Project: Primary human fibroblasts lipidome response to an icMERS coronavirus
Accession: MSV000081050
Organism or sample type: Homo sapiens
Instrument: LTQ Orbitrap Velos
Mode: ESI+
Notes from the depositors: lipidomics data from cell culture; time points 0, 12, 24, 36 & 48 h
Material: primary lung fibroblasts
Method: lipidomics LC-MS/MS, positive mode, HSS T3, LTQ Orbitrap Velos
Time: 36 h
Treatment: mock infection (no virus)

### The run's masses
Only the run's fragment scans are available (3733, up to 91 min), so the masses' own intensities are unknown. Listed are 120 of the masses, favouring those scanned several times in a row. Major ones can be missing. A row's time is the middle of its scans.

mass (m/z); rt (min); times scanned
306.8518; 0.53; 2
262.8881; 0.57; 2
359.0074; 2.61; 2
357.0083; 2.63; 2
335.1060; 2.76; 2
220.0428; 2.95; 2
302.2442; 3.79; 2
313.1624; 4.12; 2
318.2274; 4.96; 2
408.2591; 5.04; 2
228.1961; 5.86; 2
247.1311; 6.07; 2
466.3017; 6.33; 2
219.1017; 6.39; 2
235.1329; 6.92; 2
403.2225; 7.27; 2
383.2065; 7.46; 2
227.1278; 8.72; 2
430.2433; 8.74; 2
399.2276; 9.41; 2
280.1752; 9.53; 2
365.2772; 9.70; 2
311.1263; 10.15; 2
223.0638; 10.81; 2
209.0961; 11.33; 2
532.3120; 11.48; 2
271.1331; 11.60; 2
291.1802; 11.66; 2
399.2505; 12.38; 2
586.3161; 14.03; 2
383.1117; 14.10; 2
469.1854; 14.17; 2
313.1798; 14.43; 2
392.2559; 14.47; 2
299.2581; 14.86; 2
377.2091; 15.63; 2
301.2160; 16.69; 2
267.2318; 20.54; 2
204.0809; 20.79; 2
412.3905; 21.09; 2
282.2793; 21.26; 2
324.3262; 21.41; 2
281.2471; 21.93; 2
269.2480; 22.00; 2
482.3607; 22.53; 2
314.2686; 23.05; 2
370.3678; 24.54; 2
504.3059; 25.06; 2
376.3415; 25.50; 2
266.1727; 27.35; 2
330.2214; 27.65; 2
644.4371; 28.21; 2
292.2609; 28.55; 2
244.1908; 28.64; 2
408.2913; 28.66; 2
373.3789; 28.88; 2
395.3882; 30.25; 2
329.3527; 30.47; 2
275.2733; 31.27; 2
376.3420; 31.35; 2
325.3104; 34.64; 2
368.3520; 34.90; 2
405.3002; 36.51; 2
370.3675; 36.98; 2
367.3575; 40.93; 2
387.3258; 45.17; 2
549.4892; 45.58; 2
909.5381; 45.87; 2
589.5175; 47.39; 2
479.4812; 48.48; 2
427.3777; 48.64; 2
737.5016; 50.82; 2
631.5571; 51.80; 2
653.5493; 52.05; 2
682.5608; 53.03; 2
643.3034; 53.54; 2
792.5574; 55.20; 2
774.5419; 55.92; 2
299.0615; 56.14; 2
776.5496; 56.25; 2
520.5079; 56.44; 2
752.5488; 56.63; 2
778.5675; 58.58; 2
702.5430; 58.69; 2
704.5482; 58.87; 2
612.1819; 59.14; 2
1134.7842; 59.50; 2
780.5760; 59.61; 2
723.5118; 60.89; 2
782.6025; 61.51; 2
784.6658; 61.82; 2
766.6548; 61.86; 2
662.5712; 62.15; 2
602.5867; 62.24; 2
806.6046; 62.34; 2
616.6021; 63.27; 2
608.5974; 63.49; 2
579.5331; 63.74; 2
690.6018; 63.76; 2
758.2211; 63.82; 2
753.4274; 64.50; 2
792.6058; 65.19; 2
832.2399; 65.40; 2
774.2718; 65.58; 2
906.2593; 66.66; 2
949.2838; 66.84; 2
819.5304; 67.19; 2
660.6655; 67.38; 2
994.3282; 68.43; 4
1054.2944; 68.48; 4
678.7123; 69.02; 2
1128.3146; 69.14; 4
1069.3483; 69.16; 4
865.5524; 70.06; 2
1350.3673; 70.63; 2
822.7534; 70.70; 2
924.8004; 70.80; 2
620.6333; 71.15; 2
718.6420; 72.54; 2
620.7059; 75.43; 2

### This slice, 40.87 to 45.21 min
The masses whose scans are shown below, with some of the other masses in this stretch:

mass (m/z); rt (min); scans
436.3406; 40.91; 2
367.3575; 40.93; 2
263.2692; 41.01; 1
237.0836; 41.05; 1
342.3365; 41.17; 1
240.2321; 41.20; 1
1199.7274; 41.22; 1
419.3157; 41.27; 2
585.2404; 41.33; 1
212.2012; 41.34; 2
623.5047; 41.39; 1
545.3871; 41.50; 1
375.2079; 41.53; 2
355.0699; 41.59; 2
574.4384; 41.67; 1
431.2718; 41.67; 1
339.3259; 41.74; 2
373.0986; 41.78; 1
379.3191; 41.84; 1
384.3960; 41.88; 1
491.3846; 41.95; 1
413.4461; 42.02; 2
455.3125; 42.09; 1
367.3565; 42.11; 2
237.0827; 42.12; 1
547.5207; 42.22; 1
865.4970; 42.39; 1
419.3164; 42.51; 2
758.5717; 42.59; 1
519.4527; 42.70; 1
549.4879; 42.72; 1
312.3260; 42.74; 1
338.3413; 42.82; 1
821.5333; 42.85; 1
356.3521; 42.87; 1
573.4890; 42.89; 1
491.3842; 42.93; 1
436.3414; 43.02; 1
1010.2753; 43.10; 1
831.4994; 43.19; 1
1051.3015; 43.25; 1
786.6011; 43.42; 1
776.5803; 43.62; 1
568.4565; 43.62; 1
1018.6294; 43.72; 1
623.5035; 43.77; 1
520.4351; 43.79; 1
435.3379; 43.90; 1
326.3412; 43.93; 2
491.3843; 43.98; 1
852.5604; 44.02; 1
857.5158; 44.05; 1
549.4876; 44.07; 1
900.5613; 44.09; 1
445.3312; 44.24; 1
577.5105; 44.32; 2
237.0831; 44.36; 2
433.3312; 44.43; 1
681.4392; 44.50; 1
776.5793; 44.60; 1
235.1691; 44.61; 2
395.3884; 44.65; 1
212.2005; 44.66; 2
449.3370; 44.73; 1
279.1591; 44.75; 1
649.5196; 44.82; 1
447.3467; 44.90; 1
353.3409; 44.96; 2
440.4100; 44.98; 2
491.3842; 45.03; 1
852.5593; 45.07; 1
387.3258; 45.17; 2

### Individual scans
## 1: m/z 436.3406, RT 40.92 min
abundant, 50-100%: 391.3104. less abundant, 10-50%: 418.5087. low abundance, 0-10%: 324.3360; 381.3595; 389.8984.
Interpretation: Best ion formula, uncertain: C26H46NO4+. A better scan would help confirm this.

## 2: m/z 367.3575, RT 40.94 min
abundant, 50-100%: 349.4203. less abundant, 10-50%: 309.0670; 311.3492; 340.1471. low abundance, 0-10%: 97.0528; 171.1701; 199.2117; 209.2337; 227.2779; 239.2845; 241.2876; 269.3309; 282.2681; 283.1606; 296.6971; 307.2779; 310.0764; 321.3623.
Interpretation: Best ion formula, uncertain: C24H47O2+. A better scan would help confirm this. Some main peaks are unassigned, so the spectrum may be mixed.

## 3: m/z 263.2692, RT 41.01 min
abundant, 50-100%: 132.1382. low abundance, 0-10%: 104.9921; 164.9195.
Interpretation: Best ion formula, uncertain: C14H35N2O2+. (p = 0.74).
Annotated peaks: 132.1382 = C7H18NO+

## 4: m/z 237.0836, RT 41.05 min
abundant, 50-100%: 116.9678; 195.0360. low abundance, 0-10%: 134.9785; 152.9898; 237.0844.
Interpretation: Likely inorganic or metal-containing ion. (p = 0.93)

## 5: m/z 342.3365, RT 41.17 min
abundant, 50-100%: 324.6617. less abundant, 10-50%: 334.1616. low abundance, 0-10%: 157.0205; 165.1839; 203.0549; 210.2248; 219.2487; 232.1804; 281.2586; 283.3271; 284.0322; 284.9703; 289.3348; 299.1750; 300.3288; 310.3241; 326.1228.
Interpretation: Best ion formula, uncertain: C21H44NO2+. A better scan would help confirm this. Some main peaks are unassigned, so the spectrum may be mixed.

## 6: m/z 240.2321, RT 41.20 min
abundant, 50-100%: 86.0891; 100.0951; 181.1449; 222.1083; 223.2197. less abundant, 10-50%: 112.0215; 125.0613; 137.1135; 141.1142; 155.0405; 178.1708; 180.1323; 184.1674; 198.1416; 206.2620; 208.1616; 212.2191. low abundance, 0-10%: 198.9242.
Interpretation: Best ion formula, uncertain: C15H30NO+. A better scan would help confirm this. Some main peaks are unassigned, so the spectrum may be mixed.

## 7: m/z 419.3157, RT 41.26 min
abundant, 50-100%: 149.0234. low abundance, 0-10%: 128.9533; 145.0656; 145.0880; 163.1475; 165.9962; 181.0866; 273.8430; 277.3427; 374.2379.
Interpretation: Ion C26H43O4+, likely [M+H]+ of C26H42O4; structure open. (p = 0.91).
Annotated peaks: 181.0866 = C10H13O3+ | 163.1475 = C12H19+ | 149.0234 = C8H5O3+

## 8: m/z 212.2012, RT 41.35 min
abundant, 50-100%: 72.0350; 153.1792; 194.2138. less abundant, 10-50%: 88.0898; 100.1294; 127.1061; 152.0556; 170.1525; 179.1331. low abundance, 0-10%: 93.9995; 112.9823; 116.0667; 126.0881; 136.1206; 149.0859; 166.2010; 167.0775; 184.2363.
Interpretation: Best ion formula, uncertain: C13H26NO+. A better scan would help confirm this. Some main peaks are unassigned, so the spectrum may be mixed.

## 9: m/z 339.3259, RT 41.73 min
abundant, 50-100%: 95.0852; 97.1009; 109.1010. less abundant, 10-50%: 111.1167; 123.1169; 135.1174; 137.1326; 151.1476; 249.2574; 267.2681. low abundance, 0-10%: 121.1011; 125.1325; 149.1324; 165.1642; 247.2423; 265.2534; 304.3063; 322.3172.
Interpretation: Ion C22H43O2+, likely [M+H]+ of C22H42O2; structure open. (p = 0.70).
Annotated peaks: 267.2681 = C18H35O+ (C4H8O lost) | 265.2534 = C18H33O+ (C4H10O lost) | 249.2574 = C18H33+ (C4H10O2 lost) | 165.1642 = C12H21+ | 151.1476 = C11H19+ | 149.1324 = C11H17+ | 137.1326 = C10H17+ | 135.1174 = C10H15+ | 125.1325 = C9H17+ | 123.1169 = C9H15+ | 121.1011 = C9H13+ | 111.1167 = C8H15+ | 109.1010 = C8H13+ | 97.1009 = C7H13+ | 95.0852 = C7H11+

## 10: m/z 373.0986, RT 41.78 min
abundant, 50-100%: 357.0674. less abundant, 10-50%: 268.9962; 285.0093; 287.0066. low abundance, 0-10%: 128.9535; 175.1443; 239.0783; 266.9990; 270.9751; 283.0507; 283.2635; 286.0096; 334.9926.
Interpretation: Formula candidates: C13H17N4O9+ 0.21. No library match.

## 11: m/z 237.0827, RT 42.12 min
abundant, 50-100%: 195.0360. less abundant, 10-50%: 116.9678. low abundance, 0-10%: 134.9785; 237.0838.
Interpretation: Likely inorganic or metal-containing ion. (p = 0.93)

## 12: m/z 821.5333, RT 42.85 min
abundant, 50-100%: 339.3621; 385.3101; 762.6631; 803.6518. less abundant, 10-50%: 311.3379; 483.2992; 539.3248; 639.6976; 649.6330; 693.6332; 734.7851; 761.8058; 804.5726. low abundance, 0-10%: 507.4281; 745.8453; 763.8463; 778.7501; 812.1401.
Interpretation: Best ion formula, uncertain: C46H78O10P+. Another ion of the same compound would help confirm this.

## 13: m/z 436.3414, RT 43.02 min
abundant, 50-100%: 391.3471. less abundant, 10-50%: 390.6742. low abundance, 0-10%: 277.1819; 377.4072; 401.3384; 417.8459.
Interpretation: Best ion formula, uncertain: C26H46NO4+. A better scan would help confirm this.

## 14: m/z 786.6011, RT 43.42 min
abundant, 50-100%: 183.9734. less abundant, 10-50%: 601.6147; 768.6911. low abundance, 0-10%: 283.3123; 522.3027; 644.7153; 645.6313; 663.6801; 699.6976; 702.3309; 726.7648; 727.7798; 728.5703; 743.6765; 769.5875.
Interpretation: Best ion formula, uncertain: C44H85NO8P+. Some main peaks are unassigned, so the spectrum may be mixed.

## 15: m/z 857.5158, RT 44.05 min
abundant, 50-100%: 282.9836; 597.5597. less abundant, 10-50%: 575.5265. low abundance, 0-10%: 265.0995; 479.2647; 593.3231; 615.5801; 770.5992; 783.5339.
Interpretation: Ion C43H79NaO13P+, likely [M+Na]+ of C43H79O13P; structure open. A better scan would help confirm this. (p = 0.86)

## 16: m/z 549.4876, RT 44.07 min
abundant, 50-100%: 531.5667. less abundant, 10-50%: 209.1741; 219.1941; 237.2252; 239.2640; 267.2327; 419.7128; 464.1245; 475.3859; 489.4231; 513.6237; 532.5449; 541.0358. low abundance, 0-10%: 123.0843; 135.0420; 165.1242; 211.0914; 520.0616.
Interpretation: Best ion formula, uncertain: C35H65O4+.

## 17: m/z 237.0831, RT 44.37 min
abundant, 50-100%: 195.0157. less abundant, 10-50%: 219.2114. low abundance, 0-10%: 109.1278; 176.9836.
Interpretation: Likely inorganic or metal-containing ion. A better scan would help confirm this. (p = 0.91)

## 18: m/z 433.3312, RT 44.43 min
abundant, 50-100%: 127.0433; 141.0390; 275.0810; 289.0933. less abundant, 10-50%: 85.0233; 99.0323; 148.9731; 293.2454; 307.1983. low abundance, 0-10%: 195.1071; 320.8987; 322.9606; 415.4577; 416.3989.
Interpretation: Best ion formula, uncertain: C27H45O4+. A better scan would help confirm this. Some main peaks are unassigned, so the spectrum may be mixed.

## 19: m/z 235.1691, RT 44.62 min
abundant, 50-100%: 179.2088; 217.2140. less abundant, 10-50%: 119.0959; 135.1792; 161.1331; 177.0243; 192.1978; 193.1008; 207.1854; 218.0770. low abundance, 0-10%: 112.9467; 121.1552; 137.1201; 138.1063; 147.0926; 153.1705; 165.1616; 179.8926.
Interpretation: Best ion formula, uncertain: C15H23O2+. A better scan would help confirm this. Some main peaks are unassigned, so the spectrum may be mixed.

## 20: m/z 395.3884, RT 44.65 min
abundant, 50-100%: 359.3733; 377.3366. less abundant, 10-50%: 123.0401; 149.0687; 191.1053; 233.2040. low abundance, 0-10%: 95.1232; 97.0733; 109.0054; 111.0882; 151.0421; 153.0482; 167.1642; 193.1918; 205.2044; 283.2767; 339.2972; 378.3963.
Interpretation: Composition C26H51O2+; not identified further. A better scan would help confirm this. Some main peaks are unassigned, so the spectrum may be mixed.

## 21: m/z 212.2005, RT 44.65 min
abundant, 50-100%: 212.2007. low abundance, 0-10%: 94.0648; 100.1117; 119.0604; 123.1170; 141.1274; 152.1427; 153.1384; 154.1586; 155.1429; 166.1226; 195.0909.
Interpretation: Ion C13H26NO+, likely [M+H]+ of C13H25NO; structure open. (p = 0.75).
Annotated peaks: 212.2007 = C13H26NO+ precursor | 154.1586 = C10H20N+ (C3H6O lost) | 152.1427 = C10H18N+ (C3H8O lost) | 141.1274 = C9H17O+ (C4H9N lost) | 123.1170 = C9H15+ (C4H11NO lost) | 100.1117 = C6H14N+ | 94.0648 = C6H8N+

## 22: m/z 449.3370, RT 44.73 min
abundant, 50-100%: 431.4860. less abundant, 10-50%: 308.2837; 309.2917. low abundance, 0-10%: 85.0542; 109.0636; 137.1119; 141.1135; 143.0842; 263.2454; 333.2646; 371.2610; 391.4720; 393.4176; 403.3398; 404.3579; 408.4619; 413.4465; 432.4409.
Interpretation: Best ion formula, uncertain: C26H45N2O4+. A better scan would help confirm this. Some main peaks are unassigned, so the spectrum may be mixed.

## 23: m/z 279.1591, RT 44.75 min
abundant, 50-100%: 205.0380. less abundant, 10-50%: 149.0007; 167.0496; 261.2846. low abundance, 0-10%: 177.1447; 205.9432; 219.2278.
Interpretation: Composition C16H23O4+; not identified further. A better scan would help confirm this. Some main peaks are unassigned, so the spectrum may be mixed.

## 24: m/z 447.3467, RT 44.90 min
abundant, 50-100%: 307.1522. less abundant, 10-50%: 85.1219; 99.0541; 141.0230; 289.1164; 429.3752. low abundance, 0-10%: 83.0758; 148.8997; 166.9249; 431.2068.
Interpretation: Best ion formula, uncertain: C28H47O4+. A better scan would help confirm this. Some main peaks are unassigned, so the spectrum may be mixed.

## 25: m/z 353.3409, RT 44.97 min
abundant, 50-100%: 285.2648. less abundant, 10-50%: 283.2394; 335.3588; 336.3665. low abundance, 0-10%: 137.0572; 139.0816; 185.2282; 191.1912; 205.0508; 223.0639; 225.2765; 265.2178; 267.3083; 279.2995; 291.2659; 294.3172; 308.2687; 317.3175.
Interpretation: Best ion formula, uncertain: C23H45O2+. A better scan would help confirm this. Some main peaks are unassigned, so the spectrum may be mixed.

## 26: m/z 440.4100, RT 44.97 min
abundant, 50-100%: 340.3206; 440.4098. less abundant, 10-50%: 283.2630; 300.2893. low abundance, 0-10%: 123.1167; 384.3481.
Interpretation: Ion C27H54NO3+, likely [M+H]+ of C27H53NO3; structure open. (p = 0.93).
Annotated peaks: 440.4098 = C27H54NO3+ precursor | 384.3481 = C23H46NO3+ (C4H8 lost) | 340.3206 = C21H42NO2+ | 300.2893 = C18H38NO2+ | 283.2630 = C18H35O2+
Candidates for C27H53NO3 [M+H]+, with the chance of each: CCCCCCCCCCCCCCCC(=O)OCCN1C(C)(C)CC(O)CC1(C)C (in silico) (0.20) | none of these (0.80)

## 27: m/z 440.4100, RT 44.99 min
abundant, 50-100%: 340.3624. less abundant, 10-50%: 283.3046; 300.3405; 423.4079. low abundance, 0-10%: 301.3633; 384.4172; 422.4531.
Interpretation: Composition C27H54NO3+; not identified further. A better scan would help confirm this. Some main peaks are unassigned, so the spectrum may be mixed.

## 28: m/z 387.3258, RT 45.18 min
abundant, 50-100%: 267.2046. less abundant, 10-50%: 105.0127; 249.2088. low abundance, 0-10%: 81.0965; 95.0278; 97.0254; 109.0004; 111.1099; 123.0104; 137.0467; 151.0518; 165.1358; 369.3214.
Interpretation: Composition C26H43O2+; not identified further. A better scan would help confirm this. Some main peaks are unassigned, so the spectrum may be mixed.

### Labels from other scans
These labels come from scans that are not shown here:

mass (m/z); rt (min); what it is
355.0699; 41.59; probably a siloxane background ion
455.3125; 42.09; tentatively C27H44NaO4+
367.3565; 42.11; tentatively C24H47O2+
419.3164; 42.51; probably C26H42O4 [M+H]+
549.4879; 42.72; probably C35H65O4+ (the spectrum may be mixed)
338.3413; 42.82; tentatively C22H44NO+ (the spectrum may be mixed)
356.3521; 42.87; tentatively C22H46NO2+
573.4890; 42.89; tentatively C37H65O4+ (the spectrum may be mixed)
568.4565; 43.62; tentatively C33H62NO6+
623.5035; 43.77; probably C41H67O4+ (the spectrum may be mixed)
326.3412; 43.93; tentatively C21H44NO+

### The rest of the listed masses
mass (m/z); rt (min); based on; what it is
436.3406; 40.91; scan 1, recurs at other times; tentatively C26H46NO4+ (perhaps background, or a peak's tail)
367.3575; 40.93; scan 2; tentatively C24H47O2+ (the spectrum may be mixed)
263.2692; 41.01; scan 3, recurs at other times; tentatively C14H35N2O2+ (perhaps background, or a peak's tail)
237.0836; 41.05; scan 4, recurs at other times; probably an inorganic or metal-containing ion (perhaps background, or a peak's tail)
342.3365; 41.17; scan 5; tentatively C21H44NO2+ (the spectrum may be mixed)
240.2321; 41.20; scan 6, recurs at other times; tentatively C15H30NO+ (the spectrum may be mixed) (perhaps background, or a peak's tail)
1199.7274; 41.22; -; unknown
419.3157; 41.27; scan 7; probably C26H42O4 [M+H]+
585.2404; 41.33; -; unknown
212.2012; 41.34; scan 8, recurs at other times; tentatively C13H26NO+ (the spectrum may be mixed) (perhaps background, or a peak's tail)
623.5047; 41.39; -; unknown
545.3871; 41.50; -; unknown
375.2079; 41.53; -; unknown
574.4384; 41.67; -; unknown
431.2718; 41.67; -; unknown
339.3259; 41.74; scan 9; probably C22H42O2 [M+H]+
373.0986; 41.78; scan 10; unknown
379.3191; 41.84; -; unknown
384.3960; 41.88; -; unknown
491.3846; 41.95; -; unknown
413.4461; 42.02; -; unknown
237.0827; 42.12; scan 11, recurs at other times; probably an inorganic or metal-containing ion (perhaps background, or a peak's tail)
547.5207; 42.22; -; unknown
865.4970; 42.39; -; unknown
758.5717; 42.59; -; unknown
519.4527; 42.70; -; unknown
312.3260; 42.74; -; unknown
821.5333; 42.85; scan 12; tentatively C46H78O10P+
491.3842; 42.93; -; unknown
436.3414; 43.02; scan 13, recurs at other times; tentatively C26H46NO4+ (perhaps background, or a peak's tail)
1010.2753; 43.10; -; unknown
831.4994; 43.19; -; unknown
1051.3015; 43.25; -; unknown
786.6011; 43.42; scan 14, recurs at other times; tentatively C44H85NO8P+ (the spectrum may be mixed) (perhaps background, or a peak's tail)
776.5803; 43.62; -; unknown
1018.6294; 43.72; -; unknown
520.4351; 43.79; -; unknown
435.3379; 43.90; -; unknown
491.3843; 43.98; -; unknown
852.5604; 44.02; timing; probably [M+NH4]+ of the molecule that gives 857.5158 (C43H79O13P)
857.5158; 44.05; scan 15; probably C43H79O13P [M+Na]+
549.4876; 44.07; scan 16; tentatively C35H65O4+
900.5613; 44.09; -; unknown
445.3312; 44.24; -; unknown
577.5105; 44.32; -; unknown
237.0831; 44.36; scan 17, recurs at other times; probably an inorganic or metal-containing ion (perhaps background, or a peak's tail)
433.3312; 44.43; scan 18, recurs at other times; tentatively C27H45O4+ (the spectrum may be mixed) (perhaps background, or a peak's tail)
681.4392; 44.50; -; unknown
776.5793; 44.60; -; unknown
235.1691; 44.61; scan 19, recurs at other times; tentatively C15H23O2+ (the spectrum may be mixed) (perhaps background, or a peak's tail)
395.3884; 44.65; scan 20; probably C26H51O2+ (the spectrum may be mixed)
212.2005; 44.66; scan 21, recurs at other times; probably C13H25NO [M+H]+ (perhaps background, or a peak's tail)
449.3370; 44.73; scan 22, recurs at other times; tentatively C26H45N2O4+ (the spectrum may be mixed) (perhaps background, or a peak's tail)
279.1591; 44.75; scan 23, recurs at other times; probably C16H23O4+ (the spectrum may be mixed) (perhaps background, or a peak's tail)
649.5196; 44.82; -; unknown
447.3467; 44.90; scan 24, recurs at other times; tentatively C28H47O4+ (the spectrum may be mixed) (perhaps background, or a peak's tail)
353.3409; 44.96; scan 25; tentatively C23H45O2+ (the spectrum may be mixed)
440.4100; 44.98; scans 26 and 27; probably C27H53NO3 [M+H]+
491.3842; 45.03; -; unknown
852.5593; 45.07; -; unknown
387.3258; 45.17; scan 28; probably C26H43O2+ (the spectrum may be mixed)

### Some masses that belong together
- At 44.05 min, 2 masses probably come from one molecule, C43H79O13P: 857.5158 [M+Na]+ and 852.5604 [M+NH4]+.